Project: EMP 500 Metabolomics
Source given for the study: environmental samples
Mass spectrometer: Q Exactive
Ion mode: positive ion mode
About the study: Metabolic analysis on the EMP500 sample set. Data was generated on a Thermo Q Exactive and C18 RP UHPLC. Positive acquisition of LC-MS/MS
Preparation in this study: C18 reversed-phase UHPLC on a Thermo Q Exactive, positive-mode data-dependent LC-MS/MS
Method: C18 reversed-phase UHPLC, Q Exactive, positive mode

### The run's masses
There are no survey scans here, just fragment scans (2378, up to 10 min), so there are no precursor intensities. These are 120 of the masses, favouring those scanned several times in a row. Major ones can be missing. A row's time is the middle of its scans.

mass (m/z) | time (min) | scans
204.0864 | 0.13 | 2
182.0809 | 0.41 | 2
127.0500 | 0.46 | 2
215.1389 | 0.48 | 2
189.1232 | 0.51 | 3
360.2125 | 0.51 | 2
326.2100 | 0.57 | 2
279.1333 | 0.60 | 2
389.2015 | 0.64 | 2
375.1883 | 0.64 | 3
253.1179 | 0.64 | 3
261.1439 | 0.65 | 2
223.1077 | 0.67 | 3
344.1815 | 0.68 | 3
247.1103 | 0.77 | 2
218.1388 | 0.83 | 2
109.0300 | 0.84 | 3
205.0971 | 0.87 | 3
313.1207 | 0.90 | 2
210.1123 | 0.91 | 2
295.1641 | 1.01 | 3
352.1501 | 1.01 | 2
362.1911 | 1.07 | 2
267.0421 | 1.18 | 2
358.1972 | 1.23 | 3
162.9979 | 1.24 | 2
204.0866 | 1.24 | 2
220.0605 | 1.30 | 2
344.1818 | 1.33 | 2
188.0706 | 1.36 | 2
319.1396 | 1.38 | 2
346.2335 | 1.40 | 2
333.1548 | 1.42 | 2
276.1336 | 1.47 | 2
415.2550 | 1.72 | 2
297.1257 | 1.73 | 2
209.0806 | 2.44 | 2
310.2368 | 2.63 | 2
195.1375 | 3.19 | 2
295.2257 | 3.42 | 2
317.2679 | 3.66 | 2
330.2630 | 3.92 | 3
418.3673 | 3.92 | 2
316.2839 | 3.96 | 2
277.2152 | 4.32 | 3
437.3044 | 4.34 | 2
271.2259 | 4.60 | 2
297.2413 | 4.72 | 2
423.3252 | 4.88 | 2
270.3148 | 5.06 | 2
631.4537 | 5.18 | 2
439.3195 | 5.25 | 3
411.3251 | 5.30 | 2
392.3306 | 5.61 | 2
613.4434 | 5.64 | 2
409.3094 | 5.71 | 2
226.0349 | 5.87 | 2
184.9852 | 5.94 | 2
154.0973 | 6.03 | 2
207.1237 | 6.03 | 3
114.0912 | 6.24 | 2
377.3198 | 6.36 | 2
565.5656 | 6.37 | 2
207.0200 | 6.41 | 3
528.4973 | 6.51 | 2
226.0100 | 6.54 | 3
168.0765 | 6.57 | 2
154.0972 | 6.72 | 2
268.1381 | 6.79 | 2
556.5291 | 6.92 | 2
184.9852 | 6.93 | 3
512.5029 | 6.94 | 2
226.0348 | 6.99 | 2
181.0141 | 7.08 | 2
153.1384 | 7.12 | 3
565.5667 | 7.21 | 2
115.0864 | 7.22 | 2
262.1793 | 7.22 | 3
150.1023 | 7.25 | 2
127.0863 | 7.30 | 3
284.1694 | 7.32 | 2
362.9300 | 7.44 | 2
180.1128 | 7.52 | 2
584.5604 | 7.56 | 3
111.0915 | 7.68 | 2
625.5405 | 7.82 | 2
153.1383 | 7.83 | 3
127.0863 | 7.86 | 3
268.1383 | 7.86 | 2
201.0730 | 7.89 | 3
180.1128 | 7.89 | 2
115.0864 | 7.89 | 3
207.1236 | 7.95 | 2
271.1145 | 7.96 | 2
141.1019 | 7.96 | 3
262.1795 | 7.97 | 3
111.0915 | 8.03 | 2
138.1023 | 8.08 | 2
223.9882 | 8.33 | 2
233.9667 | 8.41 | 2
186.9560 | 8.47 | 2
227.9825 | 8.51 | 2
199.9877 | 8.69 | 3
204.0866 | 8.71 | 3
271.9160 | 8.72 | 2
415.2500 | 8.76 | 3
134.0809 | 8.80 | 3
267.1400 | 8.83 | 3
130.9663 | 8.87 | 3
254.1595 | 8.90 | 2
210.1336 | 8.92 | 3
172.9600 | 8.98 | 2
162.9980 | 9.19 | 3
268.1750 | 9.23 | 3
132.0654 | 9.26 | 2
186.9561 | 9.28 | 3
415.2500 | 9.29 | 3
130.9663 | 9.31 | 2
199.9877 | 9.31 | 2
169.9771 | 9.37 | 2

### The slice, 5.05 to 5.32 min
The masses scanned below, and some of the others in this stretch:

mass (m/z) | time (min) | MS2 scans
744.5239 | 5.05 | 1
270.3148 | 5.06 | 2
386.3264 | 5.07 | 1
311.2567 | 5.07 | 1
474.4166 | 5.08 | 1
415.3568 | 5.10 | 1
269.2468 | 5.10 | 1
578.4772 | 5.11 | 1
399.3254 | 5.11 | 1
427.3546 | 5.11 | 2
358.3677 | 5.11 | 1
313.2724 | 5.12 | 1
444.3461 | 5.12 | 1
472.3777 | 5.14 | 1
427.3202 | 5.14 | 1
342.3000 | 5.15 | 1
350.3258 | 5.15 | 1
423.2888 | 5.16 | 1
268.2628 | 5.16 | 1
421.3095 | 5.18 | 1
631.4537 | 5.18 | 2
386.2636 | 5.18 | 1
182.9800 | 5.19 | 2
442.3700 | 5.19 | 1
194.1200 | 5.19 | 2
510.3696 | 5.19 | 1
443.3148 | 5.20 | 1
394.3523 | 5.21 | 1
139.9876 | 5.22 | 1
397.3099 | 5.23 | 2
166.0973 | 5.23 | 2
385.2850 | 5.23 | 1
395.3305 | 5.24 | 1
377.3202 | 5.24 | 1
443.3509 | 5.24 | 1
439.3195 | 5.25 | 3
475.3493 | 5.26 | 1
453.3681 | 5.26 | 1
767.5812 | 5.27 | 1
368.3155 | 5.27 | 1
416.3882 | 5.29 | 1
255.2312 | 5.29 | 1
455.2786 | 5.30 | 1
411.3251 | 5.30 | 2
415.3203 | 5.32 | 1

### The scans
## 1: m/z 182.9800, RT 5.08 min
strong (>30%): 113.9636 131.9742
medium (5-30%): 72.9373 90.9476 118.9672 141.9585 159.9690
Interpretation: Reads as inorganic or metal-containing ion. Estimated probability 0.80.

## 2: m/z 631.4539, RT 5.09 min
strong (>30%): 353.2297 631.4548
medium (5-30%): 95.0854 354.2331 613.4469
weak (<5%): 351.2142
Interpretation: C36H64NaO7+; most likely C36H64O7 as [M+Na]+. No structure assigned. This ion alone may not settle the call. Estimated probability 0.71.
Peak assignments: 631.4548: C36H64NaO7+ precursor | 613.4469: C36H62NaO6+ (H2O lost) | 353.2297: C18H34NaO5+ | 351.2142: C18H32NaO5+ | 95.0854: C7H11+

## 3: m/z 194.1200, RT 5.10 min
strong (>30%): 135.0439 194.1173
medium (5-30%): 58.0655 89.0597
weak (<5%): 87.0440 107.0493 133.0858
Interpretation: C11H16NO2+; most likely C11H15NO2 as [M+H]+. No structure assigned. Estimated probability 0.83.
Chance of each structure for C11H15NO2 [M+H]+: Butyl 4-aminobenzoate, CCCCOC(=O)c1ccc(N)cc1 (0.20) | pentyl pyridine-4-carboxylate, CCCCCOC(=O)c1ccncc1 (0.04) | none of these (0.76)
Peak assignments: 194.1173: C11H16NO2+ precursor | 135.0439: C8H7O2+ (C3H9N lost) | 107.0493: C7H7O+ (C4H9NO lost) | 87.0440: C4H7O2+ | 58.0655: C3H8N+

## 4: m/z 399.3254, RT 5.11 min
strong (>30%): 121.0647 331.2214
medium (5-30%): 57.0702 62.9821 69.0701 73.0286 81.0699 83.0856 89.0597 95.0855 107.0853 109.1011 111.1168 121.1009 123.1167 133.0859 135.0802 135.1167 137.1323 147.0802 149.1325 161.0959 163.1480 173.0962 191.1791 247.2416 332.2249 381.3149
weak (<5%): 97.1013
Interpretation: [M+H]+ of C27H42O2; a weak lead is CC(C)CCCC(C)(O)C1CCC2C3CCC4=CC(=O)C=CC4(C)C3CCC21C or something close to it. Estimated probability 0.50. Likely class: Steroids and steroid derivatives.
Chance of each structure for C27H42O2 [M+H]+: CC(C)CCCC(C)(O)C1CCC2C3CCC4=CC(=O)C=CC4(C)C3CCC21C (0.18) | 25-hydroxycholest-1,4-dien-3-one, CC(CCCC(C)(C)O)C1CCC2C3CCC4=CC(=O)C=CC4(C)C3CCC12C (0.06) | none of these (0.76)
Peak assignments: 381.3149: C27H41O+ (H2O lost) | 247.2416: C18H31+ | 191.1791: C14H23+ | 173.0962: C12H13O+ | 163.1480: C12H19+ | 161.0959: C11H13O+ | 149.1325: C11H17+ | 147.0802: C10H11O+ | 137.1323: C10H17+ | 135.1167: C10H15+ | 135.0802: C9H11O+ | 123.1167: C9H15+ | 121.1009: C9H13+ | 121.0647: C8H9O+ | 111.1168: C8H15+ | 109.1011: C8H13+ | 107.0853: C8H11+ | 97.1013: C7H13+ | 95.0855: C7H11+ | 83.0856: C6H11+ | 81.0699: C6H9+ | 73.0286: C3H5O2+ | 69.0701: C5H9+ | 57.0702: C4H9+

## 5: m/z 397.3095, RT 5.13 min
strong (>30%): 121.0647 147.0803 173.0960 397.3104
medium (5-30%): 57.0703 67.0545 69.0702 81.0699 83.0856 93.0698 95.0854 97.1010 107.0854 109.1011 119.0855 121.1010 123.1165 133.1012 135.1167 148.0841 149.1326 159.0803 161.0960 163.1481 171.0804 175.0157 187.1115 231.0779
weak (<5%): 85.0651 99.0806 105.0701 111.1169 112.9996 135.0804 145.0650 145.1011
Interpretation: C27H41O2+; most likely C27H40O2 as [M+H]+. No structure assigned. Estimated probability 0.76. Likely class: Steroids and steroid derivatives.
Chance of each structure for C27H40O2 [M+H]+: CC(C)C(=O)CCC(C)C1CCC2C3CCC4=CC(=O)C=CC4(C)C3CCC12C (in silico) (0.11) | none of these (0.89)
Peak assignments: 397.3104: C27H41O2+ precursor | 187.1115: C13H15O+ | 173.0960: C12H13O+ | 171.0804: C12H11O+ | 163.1481: C12H19+ | 161.0960: C11H13O+ | 159.0803: C11H11O+ | 149.1326: C11H17+ | 147.0803: C10H11O+ | 145.1011: C11H13+ | 145.0650: C10H9O+ | 135.1167: C10H15+ | 135.0804: C9H11O+ | 133.1012: C10H13+ | 123.1165: C9H15+ | 121.1010: C9H13+ | 121.0647: C8H9O+ | 119.0855: C9H11+ | 111.1169: C8H15+ | 109.1011: C8H13+ | 107.0854: C8H11+ | 105.0701: C8H9+ | 99.0806: C6H11O+ | 97.1010: C7H13+ | 95.0854: C7H11+ | 93.0698: C7H9+ | 85.0651: C5H9O+ | 83.0856: C6H11+ | 81.0699: C6H9+ | 69.0702: C5H9+ | 67.0545: C5H7+ | 57.0703: C4H9+

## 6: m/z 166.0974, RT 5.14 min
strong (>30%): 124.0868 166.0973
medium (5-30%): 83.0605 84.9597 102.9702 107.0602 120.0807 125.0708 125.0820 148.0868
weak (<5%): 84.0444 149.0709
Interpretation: C8H12N3O+; most likely C8H11N3O as [M+H]+. No structure assigned. Estimated probability 0.86.
Chance of each structure for C8H11N3O [M+H]+: N-(2,4-diaminophenyl)acetamide, CC(=O)Nc1ccc(N)cc1N (0.08) | CC(=O)Nc1cnc(C)nc1C (in silico) (0.05) | N-(2,5-dimethylpyrimidin-4-yl)acetamide, CC(=O)Nc1nc(C)ncc1C (in silico) (0.03) | none of these (0.84)
Peak assignments: 166.0973: C8H12N3O+ precursor | 149.0709: C8H9N2O+ (NH3 lost) | 148.0868: C8H10N3+ (H2O lost) | 125.0708: C6H9N2O+ (C2H3N lost) | 124.0868: C6H10N3+ (C2H2O lost) | 107.0602: C6H7N2+ (C2H5NO lost) | 84.0444: C4H6NO+ (C4H6N2 lost) | 83.0605: C4H7N2+ (C4H5NO lost)

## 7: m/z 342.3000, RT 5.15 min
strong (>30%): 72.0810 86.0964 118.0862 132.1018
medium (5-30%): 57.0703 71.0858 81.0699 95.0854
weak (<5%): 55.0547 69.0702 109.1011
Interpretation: Likely Leu-C14:0, CCCCCCCCCCCCCC(=O)NC(CC(C)C)C(=O)O or a close isomer (C20H39NO3, [M+H]+). Estimated probability 0.72. Likely class: Carboxylic acids and derivatives.
Peak assignments: 132.1018: C6H14NO2+ | 118.0862: C5H12NO2+ | 109.1011: C8H13+ | 95.0854: C7H11+ | 86.0964: C5H12N+ | 81.0699: C6H9+ | 72.0810: C4H10N+ | 71.0858: C5H11+ | 69.0702: C5H9+ | 57.0703: C4H9+ | 55.0547: C4H7+

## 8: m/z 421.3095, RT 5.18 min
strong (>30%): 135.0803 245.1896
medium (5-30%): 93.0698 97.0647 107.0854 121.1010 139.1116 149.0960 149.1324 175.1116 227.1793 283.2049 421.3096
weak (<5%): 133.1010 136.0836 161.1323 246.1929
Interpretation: Comes out with scan 4, and together they fit one molecule, C27H42O2, as [M+H]+ there and [M+Na]+ here. Without that clue: Tentative composition C29H41O2+. Estimated probability 0.81.
Peak assignments: 421.3096: C29H41O2+ precursor | 283.2049: C20H27O+ | 245.1896: C17H25O+ | 227.1793: C17H23+ | 175.1116: C12H15O+ | 161.1323: C12H17+ | 149.1324: C11H17+ | 149.0960: C10H13O+ | 139.1116: C9H15O+ | 135.0803: C9H11O+ | 133.1010: C10H13+ | 121.1010: C9H13+ | 107.0854: C8H11+ | 97.0647: C6H9O+ | 93.0698: C7H9+

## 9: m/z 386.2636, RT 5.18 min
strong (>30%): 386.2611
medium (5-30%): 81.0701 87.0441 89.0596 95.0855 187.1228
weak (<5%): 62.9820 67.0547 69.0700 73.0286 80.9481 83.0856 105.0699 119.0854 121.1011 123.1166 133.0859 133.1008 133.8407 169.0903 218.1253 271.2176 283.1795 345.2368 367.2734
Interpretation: Appears at about the same time as scan 7, and together they fit one molecule, C20H39NO3, as [M+H]+ there and [M+2Na-H]+ here. Going by this scan only: Formula candidates: C19H36N3O5+, score 0.27. By mass alone: 133.1008 C10H13+, 123.1166 C9H15+, 121.1011 C9H13+, 119.0854 C9H11+, 105.0699 C8H9+, 95.0855 C7H11+, 89.0596 C4H9O2+, 87.0441 C4H7O2+, 83.0856 C6H11+, 81.0701 C6H9+, 73.0286 C3H5O2+, 69.0700 C5H9+, 67.0547 C5H7+. Possible markers: 89.0596 (polyethylene glycol unit).

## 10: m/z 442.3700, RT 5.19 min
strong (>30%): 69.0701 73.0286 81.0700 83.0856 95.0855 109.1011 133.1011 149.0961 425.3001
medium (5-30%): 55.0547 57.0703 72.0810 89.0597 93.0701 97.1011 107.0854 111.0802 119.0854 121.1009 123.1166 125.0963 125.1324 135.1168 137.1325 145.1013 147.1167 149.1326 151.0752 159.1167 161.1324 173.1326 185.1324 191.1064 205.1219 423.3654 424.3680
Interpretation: By mass alone: 173.1326 C13H17+, 161.1324 C12H17+, 159.1167 C12H15+, 149.1326 C11H17+, 147.1167 C11H15+, 145.1013 C11H13+, 137.1325 C10H17+, 135.1168 C10H15+, 133.1011 C10H13+, 125.1324 C9H17+, 125.0963 C8H13O+, 123.1166 C9H15+, 121.1009 C9H13+, 119.0854 C9H11+, 109.1011 C8H13+, 107.0854 C8H11+, 97.1011 C7H13+, 95.0855 C7H11+, 93.0701 C7H9+, 89.0597 C4H9O2+, 83.0856 C6H11+, 81.0700 C6H9+, 73.0286 C3H5O2+, 72.0810 C4H10N+, 69.0701 C5H9+, 57.0703 C4H9+, 55.0547 C4H7+. Possible markers: 89.0597 (polyethylene glycol unit).

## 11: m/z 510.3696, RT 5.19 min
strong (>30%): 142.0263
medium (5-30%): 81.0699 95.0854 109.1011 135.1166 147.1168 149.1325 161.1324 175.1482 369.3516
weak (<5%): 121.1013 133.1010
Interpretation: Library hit: CC(C)CCCC(C)C1CCC2C3CC=C4CC(OP(=O)(O)OCCN)CCC4(C)C3CCC12C; C29H52NO4P; [M+H]+.
Peak assignments: 369.3516: C27H45+ | 175.1482: C13H19+ | 161.1324: C12H17+ | 149.1325: C11H17+ | 147.1168: C11H15+ | 142.0263: C2H9NO4P+ | 135.1166: C10H15+ | 133.1010: C10H13+ | 121.1013: C9H13+ | 109.1011: C8H13+ | 95.0854: C7H11+ | 81.0699: C6H9+

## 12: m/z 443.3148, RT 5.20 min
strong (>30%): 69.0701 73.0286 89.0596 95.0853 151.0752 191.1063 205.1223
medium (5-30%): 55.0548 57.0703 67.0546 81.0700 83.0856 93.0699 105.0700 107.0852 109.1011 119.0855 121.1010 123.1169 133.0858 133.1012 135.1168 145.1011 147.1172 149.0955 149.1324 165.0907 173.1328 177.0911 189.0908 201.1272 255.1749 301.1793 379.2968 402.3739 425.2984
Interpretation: Tentative composition C28H43O4+. Estimated probability 0.78.
Chance of each structure for C28H42O4 [M+H]+: CC(=CCCC(C)=CCCC1(C)CCc2cc(O)c(C)c(C)c2O1)CCC=C(CO)CO (0.19) | COc1cc(C)c2c(c1)CCC(C)(CCC=C(C)CCC=C(C)CCCC(C)C(=O)O)O2 (0.17) | CC(=CCCC1(C)CCc2c(C)c(O)cc(C)c2O1)CCC=C(C)CCCC(C)C(=O)O (0.13) | none of these (0.51)
Peak assignments: 301.1793: C19H25O3+ | 255.1749: C18H23O+ | 205.1223: C13H17O2+ | 201.1272: C14H17O+ | 191.1063: C12H15O2+ | 189.0908: C12H13O2+ | 177.0911: C11H13O2+ | 173.1328: C13H17+ | 165.0907: C10H13O2+ | 151.0752: C9H11O2+ | 149.1324: C11H17+ | 149.0955: C10H13O+ | 147.1172: C11H15+ | 145.1011: C11H13+ | 135.1168: C10H15+ | 133.1012: C10H13+ | 123.1169: C9H15+ | 121.1010: C9H13+ | 119.0855: C9H11+ | 109.1011: C8H13+ | 107.0852: C8H11+ | 105.0700: C8H9+ | 95.0853: C7H11+ | 93.0699: C7H9+ | 83.0856: C6H11+ | 81.0700: C6H9+ | 73.0286: C3H5O2+ | 69.0701: C5H9+ | 67.0546: C5H7+ | 57.0703: C4H9+ | 55.0548: C4H7+

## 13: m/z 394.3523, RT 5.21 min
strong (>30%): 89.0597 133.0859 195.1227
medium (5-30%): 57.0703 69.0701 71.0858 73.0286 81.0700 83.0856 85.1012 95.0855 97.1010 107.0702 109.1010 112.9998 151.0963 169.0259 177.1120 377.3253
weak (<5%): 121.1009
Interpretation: C21H48NO5+; most likely C21H44O5 as [M+NH4]+. No structure assigned. Estimated probability 0.96. Likely class: Organooxygen compounds.
Peak assignments: 377.3253: C21H45O5+ (NH3 lost) | 195.1227: C8H19O5+ | 151.0963: C6H15O4+ | 121.1009: C9H13+ | 109.1010: C8H13+ | 107.0702: C4H11O3+ | 97.1010: C7H13+ | 95.0855: C7H11+ | 85.1012: C6H13+ | 83.0856: C6H11+ | 81.0700: C6H9+ | 73.0286: C3H5O2+ | 71.0858: C5H11+ | 69.0701: C5H9+ | 57.0703: C4H9+

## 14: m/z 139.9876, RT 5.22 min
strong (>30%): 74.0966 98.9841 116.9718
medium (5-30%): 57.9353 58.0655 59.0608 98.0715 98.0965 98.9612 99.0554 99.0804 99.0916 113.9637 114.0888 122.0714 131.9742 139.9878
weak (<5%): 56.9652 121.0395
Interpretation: Reads as inorganic or metal-containing ion. A better scan would help confirm this. Estimated probability 0.78.

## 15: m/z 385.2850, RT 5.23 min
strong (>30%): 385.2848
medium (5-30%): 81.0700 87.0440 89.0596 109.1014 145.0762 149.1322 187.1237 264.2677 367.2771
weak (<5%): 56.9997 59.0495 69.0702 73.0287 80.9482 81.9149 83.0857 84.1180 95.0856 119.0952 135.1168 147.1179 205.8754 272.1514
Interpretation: By mass alone: 149.1322 C11H17+, 145.0762 C9H9N2+, 135.1168 C10H15+, 109.1014 C8H13+, 95.0856 C7H11+, 89.0596 C4H9O2+, 87.0440 C4H7O2+, 83.0857 C6H11+, 81.0700 C6H9+, 73.0287 C3H5O2+, 69.0702 C5H9+, 59.0495 C3H7O+. Possible markers: 89.0596 (polyethylene glycol unit).

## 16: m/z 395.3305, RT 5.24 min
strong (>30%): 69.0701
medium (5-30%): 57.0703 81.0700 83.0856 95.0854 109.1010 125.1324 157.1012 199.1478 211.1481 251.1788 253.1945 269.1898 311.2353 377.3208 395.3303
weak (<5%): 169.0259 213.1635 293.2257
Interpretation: C28H43O+; most likely C28H42O as [M+H]+. No structure assigned. Estimated probability 0.77. Likely class: Steroids and steroid derivatives.
Chance of each structure: CC(C)C(C)C=CC(C)C1CC=C2C3=C(CCC21C)C1(C)CCC(O)CC1=CC3 as [M+H]+ (0.18) | Cerevisterol, CC(C)C(C)C=CC(C)C1CCC2C3=CC(O)C4(O)CC(O)CCC4(C)C3CCC21C as [M+H-2H2O]+ (0.14) | none of these (0.68)
Peak assignments: 395.3303: C28H43O+ precursor | 377.3208: C28H41+ (H2O lost) | 311.2353: C22H31O+ (C6H12 lost) | 293.2257: C22H29+ | 269.1898: C19H25O+ | 253.1945: C19H25+ | 251.1788: C19H23+ | 213.1635: C16H21+ | 211.1481: C16H19+ | 199.1478: C15H19+ | 157.1012: C12H13+ | 125.1324: C9H17+ | 109.1010: C8H13+ | 95.0854: C7H11+ | 83.0856: C6H11+ | 81.0700: C6H9+ | 69.0701: C5H9+ | 57.0703: C4H9+

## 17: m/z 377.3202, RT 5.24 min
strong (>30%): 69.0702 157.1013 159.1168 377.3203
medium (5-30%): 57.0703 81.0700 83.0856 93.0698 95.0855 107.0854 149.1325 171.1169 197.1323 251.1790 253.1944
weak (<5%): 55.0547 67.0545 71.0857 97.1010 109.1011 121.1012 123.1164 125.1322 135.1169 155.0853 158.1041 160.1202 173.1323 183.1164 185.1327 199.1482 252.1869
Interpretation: Comes out with scan 16, and the two masses fit one molecule, C28H42O, as [M+H]+ there and [M+H-H2O]+ here. So this ion is probably C28H41+.
Chance of each structure for C28H44O2 [M+H-2H2O]+: CC1=C(C=CC2=CCCC3(C)C2CCC3C(C)C=CC(C)C(C)C)CC(O)CC1O (0.06) | CC(C)C(C)C=CC(C)C1CCC2C3=C(CCC21C)C1(C)CCC(O)CC1(O)C=C3 (in silico) (0.05) | none of these (0.89)
Peak assignments: 377.3203: C28H41+ precursor | 253.1944: C19H25+ | 251.1790: C19H23+ | 199.1482: C15H19+ | 197.1323: C15H17+ | 185.1327: C14H17+ | 183.1164: C14H15+ | 173.1323: C13H17+ | 171.1169: C13H15+ | 159.1168: C12H15+ | 157.1013: C12H13+ | 155.0853: C12H11+ | 149.1325: C11H17+ | 135.1169: C10H15+ | 125.1322: C9H17+ | 123.1164: C9H15+ | 121.1012: C9H13+ | 109.1011: C8H13+ | 107.0854: C8H11+ | 97.1010: C7H13+ | 95.0855: C7H11+ | 93.0698: C7H9+ | 83.0856: C6H11+ | 81.0700: C6H9+ | 71.0857: C5H11+ | 69.0702: C5H9+ | 67.0545: C5H7+ | 57.0703: C4H9+ | 55.0547: C4H7+

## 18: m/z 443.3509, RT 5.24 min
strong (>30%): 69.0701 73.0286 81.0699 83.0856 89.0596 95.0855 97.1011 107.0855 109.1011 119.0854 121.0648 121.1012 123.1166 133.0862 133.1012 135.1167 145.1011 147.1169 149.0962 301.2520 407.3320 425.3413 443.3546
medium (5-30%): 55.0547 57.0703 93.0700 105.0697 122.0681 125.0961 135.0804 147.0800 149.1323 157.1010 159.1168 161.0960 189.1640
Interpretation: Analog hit: Ergosterol peroxide | CC(C)C(C)C=CC(C)C1CCC2C1(C)CCC1C23C=CC2(CC(O)CCC12C)OO3 | [M+H]+ | delta +14.0157 | +CH2. So [M+H]+ of C29H46O3. Treat the relationship as a lead only.
Peak assignments: 443.3546: C29H47O3+ precursor | 425.3413: C29H45O2+ (H2O lost) | 407.3320: C29H43O+ (2 H2O lost) | 189.1640: C14H21+ | 161.0960: C11H13O+ | 159.1168: C12H15+ | 157.1010: C12H13+ | 149.1323: C11H17+ | 149.0962: C10H13O+ | 147.1169: C11H15+ | 145.1011: C11H13+ | 135.1167: C10H15+ | 135.0804: C9H11O+ | 133.1012: C10H13+ | 123.1166: C9H15+ | 121.1012: C9H13+ | 121.0648: C8H9O+ | 119.0854: C9H11+ | 109.1011: C8H13+ | 107.0855: C8H11+ | 105.0697: C8H9+ | 97.1011: C7H13+ | 95.0855: C7H11+ | 93.0700: C7H9+ | 83.0856: C6H11+ | 81.0699: C6H9+ | 69.0701: C5H9+ | 57.0703: C4H9+ | 55.0547: C4H7+

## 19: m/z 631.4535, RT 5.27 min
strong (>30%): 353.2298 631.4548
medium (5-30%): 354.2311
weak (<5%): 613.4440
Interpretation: Tentative composition C36H64NaO7+. A better scan would help confirm this. Estimated probability 0.62.
Peak assignments: 631.4548: C36H64NaO7+ precursor | 613.4440: C36H62NaO6+ (H2O lost) | 353.2298: C18H34NaO5+

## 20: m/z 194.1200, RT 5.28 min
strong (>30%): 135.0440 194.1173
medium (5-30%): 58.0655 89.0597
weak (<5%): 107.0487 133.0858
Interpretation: C11H16NO2+; most likely C11H15NO2 as [M+H]+. No structure assigned. Estimated probability 0.82.
Chance of each structure for C11H15NO2 [M+H]+: Butyl 4-aminobenzoate, CCCCOC(=O)c1ccc(N)cc1 (0.20) | pentyl pyridine-4-carboxylate, CCCCCOC(=O)c1ccncc1 (0.04) | none of these (0.76)
Peak assignments: 194.1173: C11H16NO2+ precursor | 135.0440: C8H7O2+ (C3H9N lost) | 107.0487: C7H7O+ (C4H9NO lost) | 58.0655: C3H8N+

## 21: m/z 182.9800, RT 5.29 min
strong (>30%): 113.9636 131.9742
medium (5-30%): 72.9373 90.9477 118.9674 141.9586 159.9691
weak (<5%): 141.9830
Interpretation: Reads as inorganic or metal-containing ion. Estimated probability 0.80.

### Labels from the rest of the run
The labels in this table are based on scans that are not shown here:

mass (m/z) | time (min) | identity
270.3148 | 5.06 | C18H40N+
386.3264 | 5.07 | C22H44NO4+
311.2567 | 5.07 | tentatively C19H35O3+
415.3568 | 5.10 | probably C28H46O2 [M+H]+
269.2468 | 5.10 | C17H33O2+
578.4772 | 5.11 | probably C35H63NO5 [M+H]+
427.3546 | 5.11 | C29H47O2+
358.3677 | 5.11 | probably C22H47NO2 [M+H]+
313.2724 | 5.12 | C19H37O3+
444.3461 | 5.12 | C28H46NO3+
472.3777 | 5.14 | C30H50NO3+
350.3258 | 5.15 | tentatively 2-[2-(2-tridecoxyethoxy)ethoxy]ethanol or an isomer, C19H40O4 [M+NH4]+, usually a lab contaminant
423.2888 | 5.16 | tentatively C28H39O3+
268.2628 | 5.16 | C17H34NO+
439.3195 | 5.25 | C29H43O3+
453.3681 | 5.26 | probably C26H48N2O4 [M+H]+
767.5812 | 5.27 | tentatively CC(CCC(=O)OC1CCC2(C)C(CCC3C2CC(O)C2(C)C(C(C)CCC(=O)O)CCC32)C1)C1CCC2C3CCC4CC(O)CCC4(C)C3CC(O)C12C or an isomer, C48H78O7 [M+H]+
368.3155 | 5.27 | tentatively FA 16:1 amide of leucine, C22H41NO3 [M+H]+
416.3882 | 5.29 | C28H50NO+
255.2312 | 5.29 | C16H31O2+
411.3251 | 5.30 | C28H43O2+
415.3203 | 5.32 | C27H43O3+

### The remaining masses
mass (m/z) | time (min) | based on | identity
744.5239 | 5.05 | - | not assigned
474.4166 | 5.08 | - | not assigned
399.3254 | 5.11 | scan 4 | tentatively CC(C)CCCC(C)(O)C1CCC2C3CCC4=CC(=O)C=CC4(C)C3CCC21C or an isomer, C27H42O2 [M+H]+
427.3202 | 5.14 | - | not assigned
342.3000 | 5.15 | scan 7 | likely Leu-C14:0 or an isomer, C20H39NO3 [M+H]+
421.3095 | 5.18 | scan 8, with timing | tentatively C29H41O2+, though it may just be [M+Na]+ of the molecule that gives 399.3254 (C27H42O2)
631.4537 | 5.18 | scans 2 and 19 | probably C36H64O7 [M+Na]+
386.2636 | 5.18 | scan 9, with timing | probably [M+2Na-H]+ of the molecule that gives 342.3000 (likely Leu-C14:0 or an isomer)
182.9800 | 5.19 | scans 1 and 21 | probably an inorganic or metal-containing ion
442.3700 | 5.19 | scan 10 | not assigned
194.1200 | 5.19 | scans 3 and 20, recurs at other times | probably C11H15NO2 [M+H]+ (perhaps background, or a peak's tail)
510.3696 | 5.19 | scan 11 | putatively CC(C)CCCC(C)C1CCC2C3CC=C4CC(OP(=O)(O)OCCN)CCC4(C)C3CCC12C, C29H52NO4P [M+H]+
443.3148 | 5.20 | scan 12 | tentatively C28H43O4+
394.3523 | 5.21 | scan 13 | probably C21H44O5 [M+NH4]+
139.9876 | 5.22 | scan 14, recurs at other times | probably an inorganic or metal-containing ion (perhaps background, or a peak's tail)
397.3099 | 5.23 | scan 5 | probably C27H40O2 [M+H]+
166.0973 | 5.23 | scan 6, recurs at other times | probably C8H11N3O [M+H]+ (perhaps background, or a peak's tail)
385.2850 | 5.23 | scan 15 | not assigned
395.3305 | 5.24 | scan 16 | probably C28H42O [M+H]+
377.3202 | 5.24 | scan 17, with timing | probably [M+H-H2O]+ of the molecule that gives 395.3305 (C28H42O)
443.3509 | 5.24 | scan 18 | probably C29H46O3 [M+H]+
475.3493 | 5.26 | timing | probably [M+Na]+ of the molecule that gives 453.3681 (C26H48N2O4)
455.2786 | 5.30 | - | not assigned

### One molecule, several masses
- At 5.15 min, 2 masses probably come from one molecule, likely Leu-C14:0 or an isomer (C20H39NO3): 342.3000 [M+H]+ and 386.2636 [M+2Na-H]+.
- At 5.24 min, 2 masses probably come from one molecule, C28H42O: 395.3305 [M+H]+ and 377.3202 [M+H-H2O]+.
- At 5.26 min, 2 masses probably come from one molecule, C26H48N2O4: 453.3681 [M+H]+ and 475.3493 [M+Na]+.